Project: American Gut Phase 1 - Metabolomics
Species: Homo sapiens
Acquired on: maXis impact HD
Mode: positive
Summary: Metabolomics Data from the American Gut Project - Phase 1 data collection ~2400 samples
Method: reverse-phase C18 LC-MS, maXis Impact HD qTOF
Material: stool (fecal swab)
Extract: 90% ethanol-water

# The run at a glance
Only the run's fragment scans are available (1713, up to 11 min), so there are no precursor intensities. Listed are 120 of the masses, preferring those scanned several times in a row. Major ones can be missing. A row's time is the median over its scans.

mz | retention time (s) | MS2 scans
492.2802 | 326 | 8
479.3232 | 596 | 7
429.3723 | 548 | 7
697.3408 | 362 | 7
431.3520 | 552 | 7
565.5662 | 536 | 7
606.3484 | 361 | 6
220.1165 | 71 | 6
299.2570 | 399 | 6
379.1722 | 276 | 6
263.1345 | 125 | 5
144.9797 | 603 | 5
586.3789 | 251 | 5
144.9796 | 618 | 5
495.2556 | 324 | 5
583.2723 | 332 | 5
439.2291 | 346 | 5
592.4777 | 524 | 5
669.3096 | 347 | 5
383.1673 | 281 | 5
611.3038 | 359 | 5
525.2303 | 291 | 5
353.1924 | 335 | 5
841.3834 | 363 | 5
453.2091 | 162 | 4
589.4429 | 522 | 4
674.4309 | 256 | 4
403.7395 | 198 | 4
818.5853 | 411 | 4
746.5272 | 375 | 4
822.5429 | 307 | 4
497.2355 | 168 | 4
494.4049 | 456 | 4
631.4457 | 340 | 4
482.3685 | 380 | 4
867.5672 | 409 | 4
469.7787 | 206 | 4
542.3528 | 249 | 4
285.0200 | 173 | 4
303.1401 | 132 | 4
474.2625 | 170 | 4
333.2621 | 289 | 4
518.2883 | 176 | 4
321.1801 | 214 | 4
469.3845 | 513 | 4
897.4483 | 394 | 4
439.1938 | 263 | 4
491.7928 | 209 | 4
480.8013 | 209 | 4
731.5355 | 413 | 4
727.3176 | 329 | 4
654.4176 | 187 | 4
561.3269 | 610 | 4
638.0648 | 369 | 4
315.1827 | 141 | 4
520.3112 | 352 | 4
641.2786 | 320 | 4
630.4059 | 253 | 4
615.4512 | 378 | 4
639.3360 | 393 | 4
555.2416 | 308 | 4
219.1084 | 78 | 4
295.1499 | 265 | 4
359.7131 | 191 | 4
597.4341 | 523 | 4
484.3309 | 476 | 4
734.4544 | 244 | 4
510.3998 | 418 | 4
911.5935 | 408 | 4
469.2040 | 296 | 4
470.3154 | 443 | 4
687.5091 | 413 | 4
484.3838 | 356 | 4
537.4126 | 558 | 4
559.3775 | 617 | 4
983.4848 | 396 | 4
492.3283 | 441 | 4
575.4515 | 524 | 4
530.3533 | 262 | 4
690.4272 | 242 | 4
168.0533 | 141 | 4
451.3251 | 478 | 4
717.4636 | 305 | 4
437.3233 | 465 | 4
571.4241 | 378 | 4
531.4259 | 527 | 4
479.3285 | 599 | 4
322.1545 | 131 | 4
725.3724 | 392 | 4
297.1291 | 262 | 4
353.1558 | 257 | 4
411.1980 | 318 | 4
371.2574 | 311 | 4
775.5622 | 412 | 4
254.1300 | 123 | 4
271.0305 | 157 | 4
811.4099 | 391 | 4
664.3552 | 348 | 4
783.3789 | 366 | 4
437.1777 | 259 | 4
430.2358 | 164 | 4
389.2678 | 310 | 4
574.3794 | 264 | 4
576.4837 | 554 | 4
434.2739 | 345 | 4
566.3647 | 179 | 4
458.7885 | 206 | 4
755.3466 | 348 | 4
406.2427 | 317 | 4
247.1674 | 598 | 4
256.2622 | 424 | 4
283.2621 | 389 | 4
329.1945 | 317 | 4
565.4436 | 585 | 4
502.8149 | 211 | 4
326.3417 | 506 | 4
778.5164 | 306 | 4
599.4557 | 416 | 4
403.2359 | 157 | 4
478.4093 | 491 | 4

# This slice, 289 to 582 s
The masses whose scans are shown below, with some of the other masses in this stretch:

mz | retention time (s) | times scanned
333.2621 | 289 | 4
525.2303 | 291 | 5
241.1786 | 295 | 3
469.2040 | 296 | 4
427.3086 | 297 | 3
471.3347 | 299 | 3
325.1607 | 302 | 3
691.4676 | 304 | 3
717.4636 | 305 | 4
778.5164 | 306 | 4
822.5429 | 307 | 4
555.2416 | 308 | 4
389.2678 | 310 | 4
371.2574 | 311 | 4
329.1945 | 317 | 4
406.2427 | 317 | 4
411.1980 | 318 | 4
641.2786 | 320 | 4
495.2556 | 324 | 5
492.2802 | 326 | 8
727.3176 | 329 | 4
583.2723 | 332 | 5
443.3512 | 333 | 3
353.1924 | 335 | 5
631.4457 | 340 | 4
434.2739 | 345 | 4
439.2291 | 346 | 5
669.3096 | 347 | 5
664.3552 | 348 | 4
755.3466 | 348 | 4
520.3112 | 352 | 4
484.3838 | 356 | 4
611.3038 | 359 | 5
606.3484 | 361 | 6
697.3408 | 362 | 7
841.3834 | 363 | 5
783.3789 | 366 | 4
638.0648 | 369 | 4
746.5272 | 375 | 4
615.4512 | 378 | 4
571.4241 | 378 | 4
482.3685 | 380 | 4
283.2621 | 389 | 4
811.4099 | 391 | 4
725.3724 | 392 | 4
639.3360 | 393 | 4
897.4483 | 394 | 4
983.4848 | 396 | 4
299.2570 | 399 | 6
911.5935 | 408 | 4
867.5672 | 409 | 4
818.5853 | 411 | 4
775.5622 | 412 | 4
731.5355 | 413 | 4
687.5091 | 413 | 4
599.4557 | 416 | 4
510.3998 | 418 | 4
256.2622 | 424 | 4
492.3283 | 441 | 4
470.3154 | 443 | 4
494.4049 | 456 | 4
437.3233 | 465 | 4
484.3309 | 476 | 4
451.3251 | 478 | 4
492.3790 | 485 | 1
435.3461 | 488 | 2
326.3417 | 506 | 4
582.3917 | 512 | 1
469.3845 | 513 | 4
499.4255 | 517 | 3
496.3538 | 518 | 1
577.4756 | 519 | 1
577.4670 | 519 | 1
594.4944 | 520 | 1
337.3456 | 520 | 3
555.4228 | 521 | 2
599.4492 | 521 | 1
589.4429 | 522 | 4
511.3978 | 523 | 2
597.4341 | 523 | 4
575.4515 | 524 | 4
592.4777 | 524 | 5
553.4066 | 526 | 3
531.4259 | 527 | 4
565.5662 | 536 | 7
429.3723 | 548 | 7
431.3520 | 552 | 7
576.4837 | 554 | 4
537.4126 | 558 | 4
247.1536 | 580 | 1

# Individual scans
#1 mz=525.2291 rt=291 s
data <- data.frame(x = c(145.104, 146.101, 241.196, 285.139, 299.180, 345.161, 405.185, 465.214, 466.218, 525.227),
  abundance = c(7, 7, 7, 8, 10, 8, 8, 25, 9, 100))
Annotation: Ion formula probably C24H38NaO11+. A better scan would help confirm this.

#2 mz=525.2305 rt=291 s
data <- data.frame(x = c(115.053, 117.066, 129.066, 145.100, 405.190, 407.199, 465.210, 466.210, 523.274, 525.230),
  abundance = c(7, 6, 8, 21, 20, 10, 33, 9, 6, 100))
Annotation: Ion formula probably C24H38NaO11+. A better scan would help confirm this.

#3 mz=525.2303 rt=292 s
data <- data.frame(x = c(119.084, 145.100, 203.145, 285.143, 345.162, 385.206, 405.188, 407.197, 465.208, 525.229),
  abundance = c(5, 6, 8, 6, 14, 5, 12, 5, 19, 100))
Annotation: The ion is C24H38NaO11+. A better scan would help confirm this.

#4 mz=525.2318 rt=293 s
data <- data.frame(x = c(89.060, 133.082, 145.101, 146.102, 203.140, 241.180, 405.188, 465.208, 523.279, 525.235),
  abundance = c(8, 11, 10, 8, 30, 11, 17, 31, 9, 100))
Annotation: Mass differences fit C2H4O2 to 465.208. By mass alone: 145.101 C11H13+, 89.060 C4H9O2+. Commonly read as 89.060 (polyethylene glycol unit), though other structures fit.

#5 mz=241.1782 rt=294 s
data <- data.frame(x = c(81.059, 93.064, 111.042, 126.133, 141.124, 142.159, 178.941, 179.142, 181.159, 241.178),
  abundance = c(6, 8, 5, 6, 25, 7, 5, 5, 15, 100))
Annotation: Ion formula probably C14H25O3+. A better scan would help confirm this.

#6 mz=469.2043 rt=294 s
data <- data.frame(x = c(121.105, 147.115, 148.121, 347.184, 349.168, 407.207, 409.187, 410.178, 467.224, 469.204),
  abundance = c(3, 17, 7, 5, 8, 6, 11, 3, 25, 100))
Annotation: Ion formula probably C21H34NaO10+. A better scan would help confirm this.

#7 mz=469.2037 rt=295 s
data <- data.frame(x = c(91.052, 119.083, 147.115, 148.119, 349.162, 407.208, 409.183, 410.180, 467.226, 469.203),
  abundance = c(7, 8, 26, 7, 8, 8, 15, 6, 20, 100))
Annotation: Ion formula probably C21H34NaO10+. Estimated probability 0.84.
Assigned peaks:
  409.183 = C19H30NaO8+
  469.203 = C21H34NaO10+ (precursor)

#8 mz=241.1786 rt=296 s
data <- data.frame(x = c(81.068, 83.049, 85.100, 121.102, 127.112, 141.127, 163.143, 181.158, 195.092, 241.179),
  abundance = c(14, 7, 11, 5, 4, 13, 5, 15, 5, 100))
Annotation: Ion formula probably C14H25O3+. A better scan would help confirm this. Estimated probability 0.76.
Candidates for C14H24O3 [M+H]+, with the chance of each:
  0.12 CCCCCCCCC(=O)CC1CCC(=O)O1 (in silico)
  0.88 none of these
Assigned peaks:
  83.049 = C5H7O+
  121.102 = C9H13+
  127.112 = C8H15O+
  141.127 = C9H17O+
  181.158 = C12H21O+
  241.179 = C14H25O3+ (precursor)

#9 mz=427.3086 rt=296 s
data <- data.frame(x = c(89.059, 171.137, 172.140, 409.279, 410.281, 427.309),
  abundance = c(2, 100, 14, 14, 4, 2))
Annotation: Ranked ion formulas (unconfirmed): C25H39N4O2+, score 0.19; C22H43N4O2S+, score 0.11.

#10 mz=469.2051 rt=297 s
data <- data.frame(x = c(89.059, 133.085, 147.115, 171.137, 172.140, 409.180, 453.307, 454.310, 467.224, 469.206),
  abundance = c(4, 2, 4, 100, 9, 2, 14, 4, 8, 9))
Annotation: Ion formula probably C21H34NaO10+. A better scan would help confirm this.

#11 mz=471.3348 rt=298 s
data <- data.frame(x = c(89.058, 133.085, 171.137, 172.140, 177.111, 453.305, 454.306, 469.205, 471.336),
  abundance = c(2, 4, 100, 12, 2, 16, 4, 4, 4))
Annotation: Ranked ion formulas (unconfirmed): C27H43N4O3+, score 0.11.

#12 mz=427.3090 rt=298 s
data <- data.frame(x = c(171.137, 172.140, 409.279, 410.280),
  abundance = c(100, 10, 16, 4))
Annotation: Ranked ion formulas (unconfirmed): C25H39N4O2+, score 0.13.

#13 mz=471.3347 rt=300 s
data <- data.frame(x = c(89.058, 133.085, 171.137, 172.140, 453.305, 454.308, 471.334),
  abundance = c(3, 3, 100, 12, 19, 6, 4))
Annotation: Ranked ion formulas (unconfirmed): C27H43N4O3+, score 0.13.

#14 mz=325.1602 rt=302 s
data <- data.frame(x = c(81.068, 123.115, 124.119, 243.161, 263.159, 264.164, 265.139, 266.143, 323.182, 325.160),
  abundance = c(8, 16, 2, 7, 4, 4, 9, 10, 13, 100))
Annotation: Ion formula probably C15H26NaO6+. A better scan would help confirm this.

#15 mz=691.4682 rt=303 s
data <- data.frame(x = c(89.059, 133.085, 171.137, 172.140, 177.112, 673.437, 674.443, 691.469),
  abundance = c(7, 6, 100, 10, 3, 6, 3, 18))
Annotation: Tentatively CCCCCCCC(=O)OCCOCCOCCOCCOCCOCCOCCOCCOCCOCCOCCOCCO (C32H64O14, [M+NH4]+). The selected precursor is its M+1 isotope peak. Estimated probability 0.53.

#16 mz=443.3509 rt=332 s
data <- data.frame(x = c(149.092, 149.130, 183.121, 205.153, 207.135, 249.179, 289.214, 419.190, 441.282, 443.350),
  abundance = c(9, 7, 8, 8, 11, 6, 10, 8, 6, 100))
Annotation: Ion formula probably C29H47O3+.

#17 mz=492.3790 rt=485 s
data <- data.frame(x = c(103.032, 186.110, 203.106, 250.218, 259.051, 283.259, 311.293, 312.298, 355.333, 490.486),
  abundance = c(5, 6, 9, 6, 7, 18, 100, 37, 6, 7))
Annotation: Ion formula probably C28H50N3O4+. Estimated probability 0.64.
Assigned peaks:
  203.106 = C13H15O2+
  311.293 = C20H39O2+
  355.333 = C21H43N2O2+

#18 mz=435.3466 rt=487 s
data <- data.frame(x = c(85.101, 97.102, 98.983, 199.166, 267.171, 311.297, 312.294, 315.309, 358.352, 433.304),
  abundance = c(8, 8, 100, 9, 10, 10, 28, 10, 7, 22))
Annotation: By mass alone: 97.102 C7H13+, 85.101 C6H13+.

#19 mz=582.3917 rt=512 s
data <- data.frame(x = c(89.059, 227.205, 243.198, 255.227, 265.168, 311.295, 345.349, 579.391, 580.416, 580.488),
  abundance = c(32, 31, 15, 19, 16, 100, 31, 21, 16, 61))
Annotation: By mass alone: 89.059 C4H9O2+. Commonly read as 89.059 (polyethylene glycol unit), though other structures fit.

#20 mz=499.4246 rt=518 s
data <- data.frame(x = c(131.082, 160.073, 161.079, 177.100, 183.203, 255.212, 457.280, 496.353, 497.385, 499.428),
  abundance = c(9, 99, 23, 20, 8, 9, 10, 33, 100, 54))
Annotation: The ion is C32H55N2O2+. A better scan would help confirm this. Much of the strong signal is not assigned to this ion.

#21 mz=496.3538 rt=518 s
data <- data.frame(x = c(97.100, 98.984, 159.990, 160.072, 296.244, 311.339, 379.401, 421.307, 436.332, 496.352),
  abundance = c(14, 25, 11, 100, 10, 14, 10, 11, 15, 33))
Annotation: Ion formula probably C30H46N3O3+. Estimated probability 0.58.
Assigned peaks:
  97.100 = C7H13+
  160.072 = C5H10N3O3+
  436.332 = C28H42N3O+
  496.352 = C30H46N3O3+ (precursor)

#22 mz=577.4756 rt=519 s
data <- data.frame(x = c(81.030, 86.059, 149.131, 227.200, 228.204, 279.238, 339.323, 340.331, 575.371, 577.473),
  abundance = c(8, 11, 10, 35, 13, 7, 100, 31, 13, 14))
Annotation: By mass alone: 86.059 C4H8NO+.

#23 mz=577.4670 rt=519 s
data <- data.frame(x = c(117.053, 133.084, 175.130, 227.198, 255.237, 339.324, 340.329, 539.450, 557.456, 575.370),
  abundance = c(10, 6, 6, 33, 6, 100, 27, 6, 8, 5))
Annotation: Ion formula probably C32H65O8+. A better scan would help confirm this. Estimated probability 0.79.
Assigned peaks:
  339.324 = C22H43O2+

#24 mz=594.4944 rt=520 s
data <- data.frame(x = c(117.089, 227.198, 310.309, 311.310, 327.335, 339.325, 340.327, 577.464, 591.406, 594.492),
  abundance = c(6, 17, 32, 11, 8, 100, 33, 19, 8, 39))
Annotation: Ion formula probably C32H68NO8+. Another ion of the same compound would help confirm this.

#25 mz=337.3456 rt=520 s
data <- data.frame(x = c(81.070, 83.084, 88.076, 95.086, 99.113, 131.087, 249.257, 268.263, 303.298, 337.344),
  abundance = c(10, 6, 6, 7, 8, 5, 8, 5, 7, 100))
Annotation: Ion formula probably C23H45O+. A better scan would help confirm this.

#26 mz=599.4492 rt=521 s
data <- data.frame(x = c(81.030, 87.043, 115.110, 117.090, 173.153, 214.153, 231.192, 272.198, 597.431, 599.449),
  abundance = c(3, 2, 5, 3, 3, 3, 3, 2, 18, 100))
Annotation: Ion formula probably C32H64NaO8+. Another ion of the same compound would help confirm this.

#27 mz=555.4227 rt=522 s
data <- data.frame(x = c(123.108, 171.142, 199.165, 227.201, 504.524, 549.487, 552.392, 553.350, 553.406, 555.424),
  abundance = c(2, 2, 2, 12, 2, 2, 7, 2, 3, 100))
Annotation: Ion formula probably C30H60NaO7+.

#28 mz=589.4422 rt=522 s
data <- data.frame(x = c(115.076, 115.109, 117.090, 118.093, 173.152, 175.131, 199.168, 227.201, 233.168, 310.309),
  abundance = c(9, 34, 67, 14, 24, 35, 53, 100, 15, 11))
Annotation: Ion formula probably C36H61O6+. A better scan would help confirm this. Estimated probability 0.73.
Assigned peaks:
  115.076 = C6H11O2+
  117.090 = C6H13O2+
  173.152 = C10H21O2+
  175.131 = C9H19O3+
  199.168 = C12H23O2+
  227.201 = C14H27O2+

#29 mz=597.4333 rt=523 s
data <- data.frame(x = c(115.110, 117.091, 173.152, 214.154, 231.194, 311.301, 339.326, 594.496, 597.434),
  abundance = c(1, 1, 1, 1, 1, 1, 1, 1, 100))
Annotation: Ion formula probably C32H62NaO8+. Another ion of the same compound would help confirm this.

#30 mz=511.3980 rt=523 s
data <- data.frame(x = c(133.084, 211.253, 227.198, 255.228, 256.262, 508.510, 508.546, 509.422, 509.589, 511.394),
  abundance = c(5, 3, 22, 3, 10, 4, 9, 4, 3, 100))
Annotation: Ion formula probably C28H56NaO6+. A better scan would help confirm this.

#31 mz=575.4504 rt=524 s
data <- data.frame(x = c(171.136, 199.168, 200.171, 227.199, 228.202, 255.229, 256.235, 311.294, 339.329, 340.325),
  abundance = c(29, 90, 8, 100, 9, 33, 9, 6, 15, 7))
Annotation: Ion formula probably C32H63O8+. A better scan would help confirm this. Estimated probability 0.82.
Assigned peaks:
  199.168 = C12H23O2+
  227.199 = C14H27O2+
  311.294 = C20H39O2+

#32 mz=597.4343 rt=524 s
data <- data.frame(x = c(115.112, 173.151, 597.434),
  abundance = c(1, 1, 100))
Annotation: Ion formula probably C32H62NaO8+. Another ion of the same compound would help confirm this. Estimated probability 0.76.
Assigned peaks:
  115.112 = C7H15O+
  597.434 = C32H62NaO8+ (precursor)

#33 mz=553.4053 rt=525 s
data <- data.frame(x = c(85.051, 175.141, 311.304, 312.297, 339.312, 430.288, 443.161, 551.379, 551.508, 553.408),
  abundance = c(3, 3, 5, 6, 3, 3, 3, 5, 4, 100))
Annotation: Ion formula probably C30H58NaO7+. A better scan would help confirm this.

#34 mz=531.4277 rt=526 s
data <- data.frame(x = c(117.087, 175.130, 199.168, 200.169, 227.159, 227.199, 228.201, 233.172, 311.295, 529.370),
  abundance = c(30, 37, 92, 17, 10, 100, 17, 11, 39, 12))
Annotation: The ion is C30H59O7+. A better scan would help confirm this. Estimated probability 0.94.
Candidates for C30H58O7 [M+H]+, with the chance of each:
  0.07 CCCCCCCCC(=O)OCC(C)OCC(C)OCC(C)OCC(C)OC(=O)CCCCCCCC
  0.04 CC(C)CCCCCC(=O)OCC(C)OCC(C)OCC(C)OCC(C)OC(=O)CCCCCC(C)C
  0.89 none of these
Assigned peaks:
  199.168 = C12H23O2+
  227.199 = C14H27O2+
  311.295 = C20H39O2+

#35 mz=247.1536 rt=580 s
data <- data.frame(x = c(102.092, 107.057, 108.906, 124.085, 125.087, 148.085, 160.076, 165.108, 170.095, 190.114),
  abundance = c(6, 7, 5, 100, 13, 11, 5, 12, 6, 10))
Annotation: Ion formula probably C12H23O5+. This spectrum alone may not be enough to confirm it. Much of the strong signal is not assigned to this ion.

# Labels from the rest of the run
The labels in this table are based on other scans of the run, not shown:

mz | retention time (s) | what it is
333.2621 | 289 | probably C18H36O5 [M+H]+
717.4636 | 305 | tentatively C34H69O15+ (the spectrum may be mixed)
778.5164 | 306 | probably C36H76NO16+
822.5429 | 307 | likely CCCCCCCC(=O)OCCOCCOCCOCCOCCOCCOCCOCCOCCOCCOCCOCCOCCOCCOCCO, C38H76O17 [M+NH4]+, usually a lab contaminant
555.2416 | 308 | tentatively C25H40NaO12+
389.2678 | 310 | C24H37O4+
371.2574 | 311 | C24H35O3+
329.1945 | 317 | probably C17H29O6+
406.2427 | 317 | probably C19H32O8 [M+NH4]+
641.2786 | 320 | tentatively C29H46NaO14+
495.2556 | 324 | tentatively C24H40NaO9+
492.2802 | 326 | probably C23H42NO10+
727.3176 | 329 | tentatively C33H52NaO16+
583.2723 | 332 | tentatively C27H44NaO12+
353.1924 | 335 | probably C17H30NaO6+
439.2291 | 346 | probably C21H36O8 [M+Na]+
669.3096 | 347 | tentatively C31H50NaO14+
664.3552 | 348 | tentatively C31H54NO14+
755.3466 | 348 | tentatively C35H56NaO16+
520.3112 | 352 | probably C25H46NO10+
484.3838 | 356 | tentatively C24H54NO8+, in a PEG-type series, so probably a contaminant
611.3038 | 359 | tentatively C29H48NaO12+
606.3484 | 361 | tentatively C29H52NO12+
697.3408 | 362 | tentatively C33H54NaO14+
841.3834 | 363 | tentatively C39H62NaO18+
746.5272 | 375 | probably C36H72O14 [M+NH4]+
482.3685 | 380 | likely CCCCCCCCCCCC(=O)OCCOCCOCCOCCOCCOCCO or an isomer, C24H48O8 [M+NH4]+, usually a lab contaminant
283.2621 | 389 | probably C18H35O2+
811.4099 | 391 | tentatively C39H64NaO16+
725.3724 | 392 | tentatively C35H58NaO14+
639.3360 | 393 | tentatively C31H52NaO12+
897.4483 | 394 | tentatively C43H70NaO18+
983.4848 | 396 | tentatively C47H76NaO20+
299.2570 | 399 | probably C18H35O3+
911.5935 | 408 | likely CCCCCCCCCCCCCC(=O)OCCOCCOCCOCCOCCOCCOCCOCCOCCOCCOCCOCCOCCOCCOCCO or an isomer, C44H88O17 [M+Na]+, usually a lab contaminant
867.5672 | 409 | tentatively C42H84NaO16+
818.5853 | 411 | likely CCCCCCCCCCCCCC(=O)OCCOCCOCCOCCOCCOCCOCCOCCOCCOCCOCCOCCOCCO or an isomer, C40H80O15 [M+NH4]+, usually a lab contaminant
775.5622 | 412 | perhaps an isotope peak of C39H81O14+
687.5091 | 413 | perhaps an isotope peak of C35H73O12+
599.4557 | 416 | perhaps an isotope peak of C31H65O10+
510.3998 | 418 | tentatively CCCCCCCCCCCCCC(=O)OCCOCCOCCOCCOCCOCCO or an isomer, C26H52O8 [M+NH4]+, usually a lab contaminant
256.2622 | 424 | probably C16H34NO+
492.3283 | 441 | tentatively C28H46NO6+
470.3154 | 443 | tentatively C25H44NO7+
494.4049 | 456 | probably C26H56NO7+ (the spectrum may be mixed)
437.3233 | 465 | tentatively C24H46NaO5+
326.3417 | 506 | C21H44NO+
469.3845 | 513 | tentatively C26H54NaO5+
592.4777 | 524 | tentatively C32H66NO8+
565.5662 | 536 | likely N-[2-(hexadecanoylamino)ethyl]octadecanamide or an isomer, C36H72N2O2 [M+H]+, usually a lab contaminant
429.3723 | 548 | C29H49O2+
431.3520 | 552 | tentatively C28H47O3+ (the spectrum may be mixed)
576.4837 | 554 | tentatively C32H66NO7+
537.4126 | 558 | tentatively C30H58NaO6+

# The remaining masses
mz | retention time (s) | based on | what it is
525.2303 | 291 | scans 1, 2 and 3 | tentatively C24H38NaO11+
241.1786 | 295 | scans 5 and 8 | tentatively C14H25O3+
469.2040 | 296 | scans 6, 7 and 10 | tentatively C21H34NaO10+
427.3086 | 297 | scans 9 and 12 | no label
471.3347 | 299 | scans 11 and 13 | no label
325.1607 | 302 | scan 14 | tentatively C15H26NaO6+
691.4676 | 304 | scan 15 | perhaps an isotope peak of C32H68NO14+
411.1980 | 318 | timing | probably [M+Na]+ of the molecule that gives 406.2427 (C19H32O8)
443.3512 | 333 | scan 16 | tentatively C29H47O3+
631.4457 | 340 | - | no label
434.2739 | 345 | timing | probably [M+NH4]+ of the molecule that gives 439.2291 (C21H36O8)
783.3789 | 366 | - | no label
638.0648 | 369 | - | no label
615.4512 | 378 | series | likely an ethoxylated polymer, in a series with steps of C2H4O
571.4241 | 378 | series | likely an ethoxylated polymer, in a series with steps of C2H4O
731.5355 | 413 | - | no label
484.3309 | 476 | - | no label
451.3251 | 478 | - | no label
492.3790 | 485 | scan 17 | tentatively C28H50N3O4+
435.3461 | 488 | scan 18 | no label
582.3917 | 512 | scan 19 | no label
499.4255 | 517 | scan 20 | probably C32H55N2O2+ (the spectrum may be mixed)
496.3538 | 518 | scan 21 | tentatively C30H46N3O3+
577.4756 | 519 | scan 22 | no label
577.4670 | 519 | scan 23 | tentatively C32H65O8+
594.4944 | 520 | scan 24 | tentatively C32H68NO8+
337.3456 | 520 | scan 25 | tentatively C23H45O+
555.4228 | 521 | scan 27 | tentatively C30H60NaO7+
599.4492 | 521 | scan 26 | tentatively C32H64NaO8+
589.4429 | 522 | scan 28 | tentatively C36H61O6+
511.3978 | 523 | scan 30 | tentatively C28H56NaO6+
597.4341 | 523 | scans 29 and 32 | tentatively C32H62NaO8+
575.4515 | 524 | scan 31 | tentatively C32H63O8+
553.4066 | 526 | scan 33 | tentatively C30H58NaO7+
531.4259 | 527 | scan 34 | probably C30H59O7+
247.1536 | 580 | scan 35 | tentatively C12H23O5+ (the spectrum may be mixed)

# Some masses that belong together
- At 317 s, 2 masses probably come from one molecule, C19H32O8: 406.2427 [M+NH4]+ and 411.1980 [M+Na]+.
- At 346 s, 2 masses probably come from one molecule, C21H36O8: 439.2291 [M+Na]+ and 434.2739 [M+NH4]+.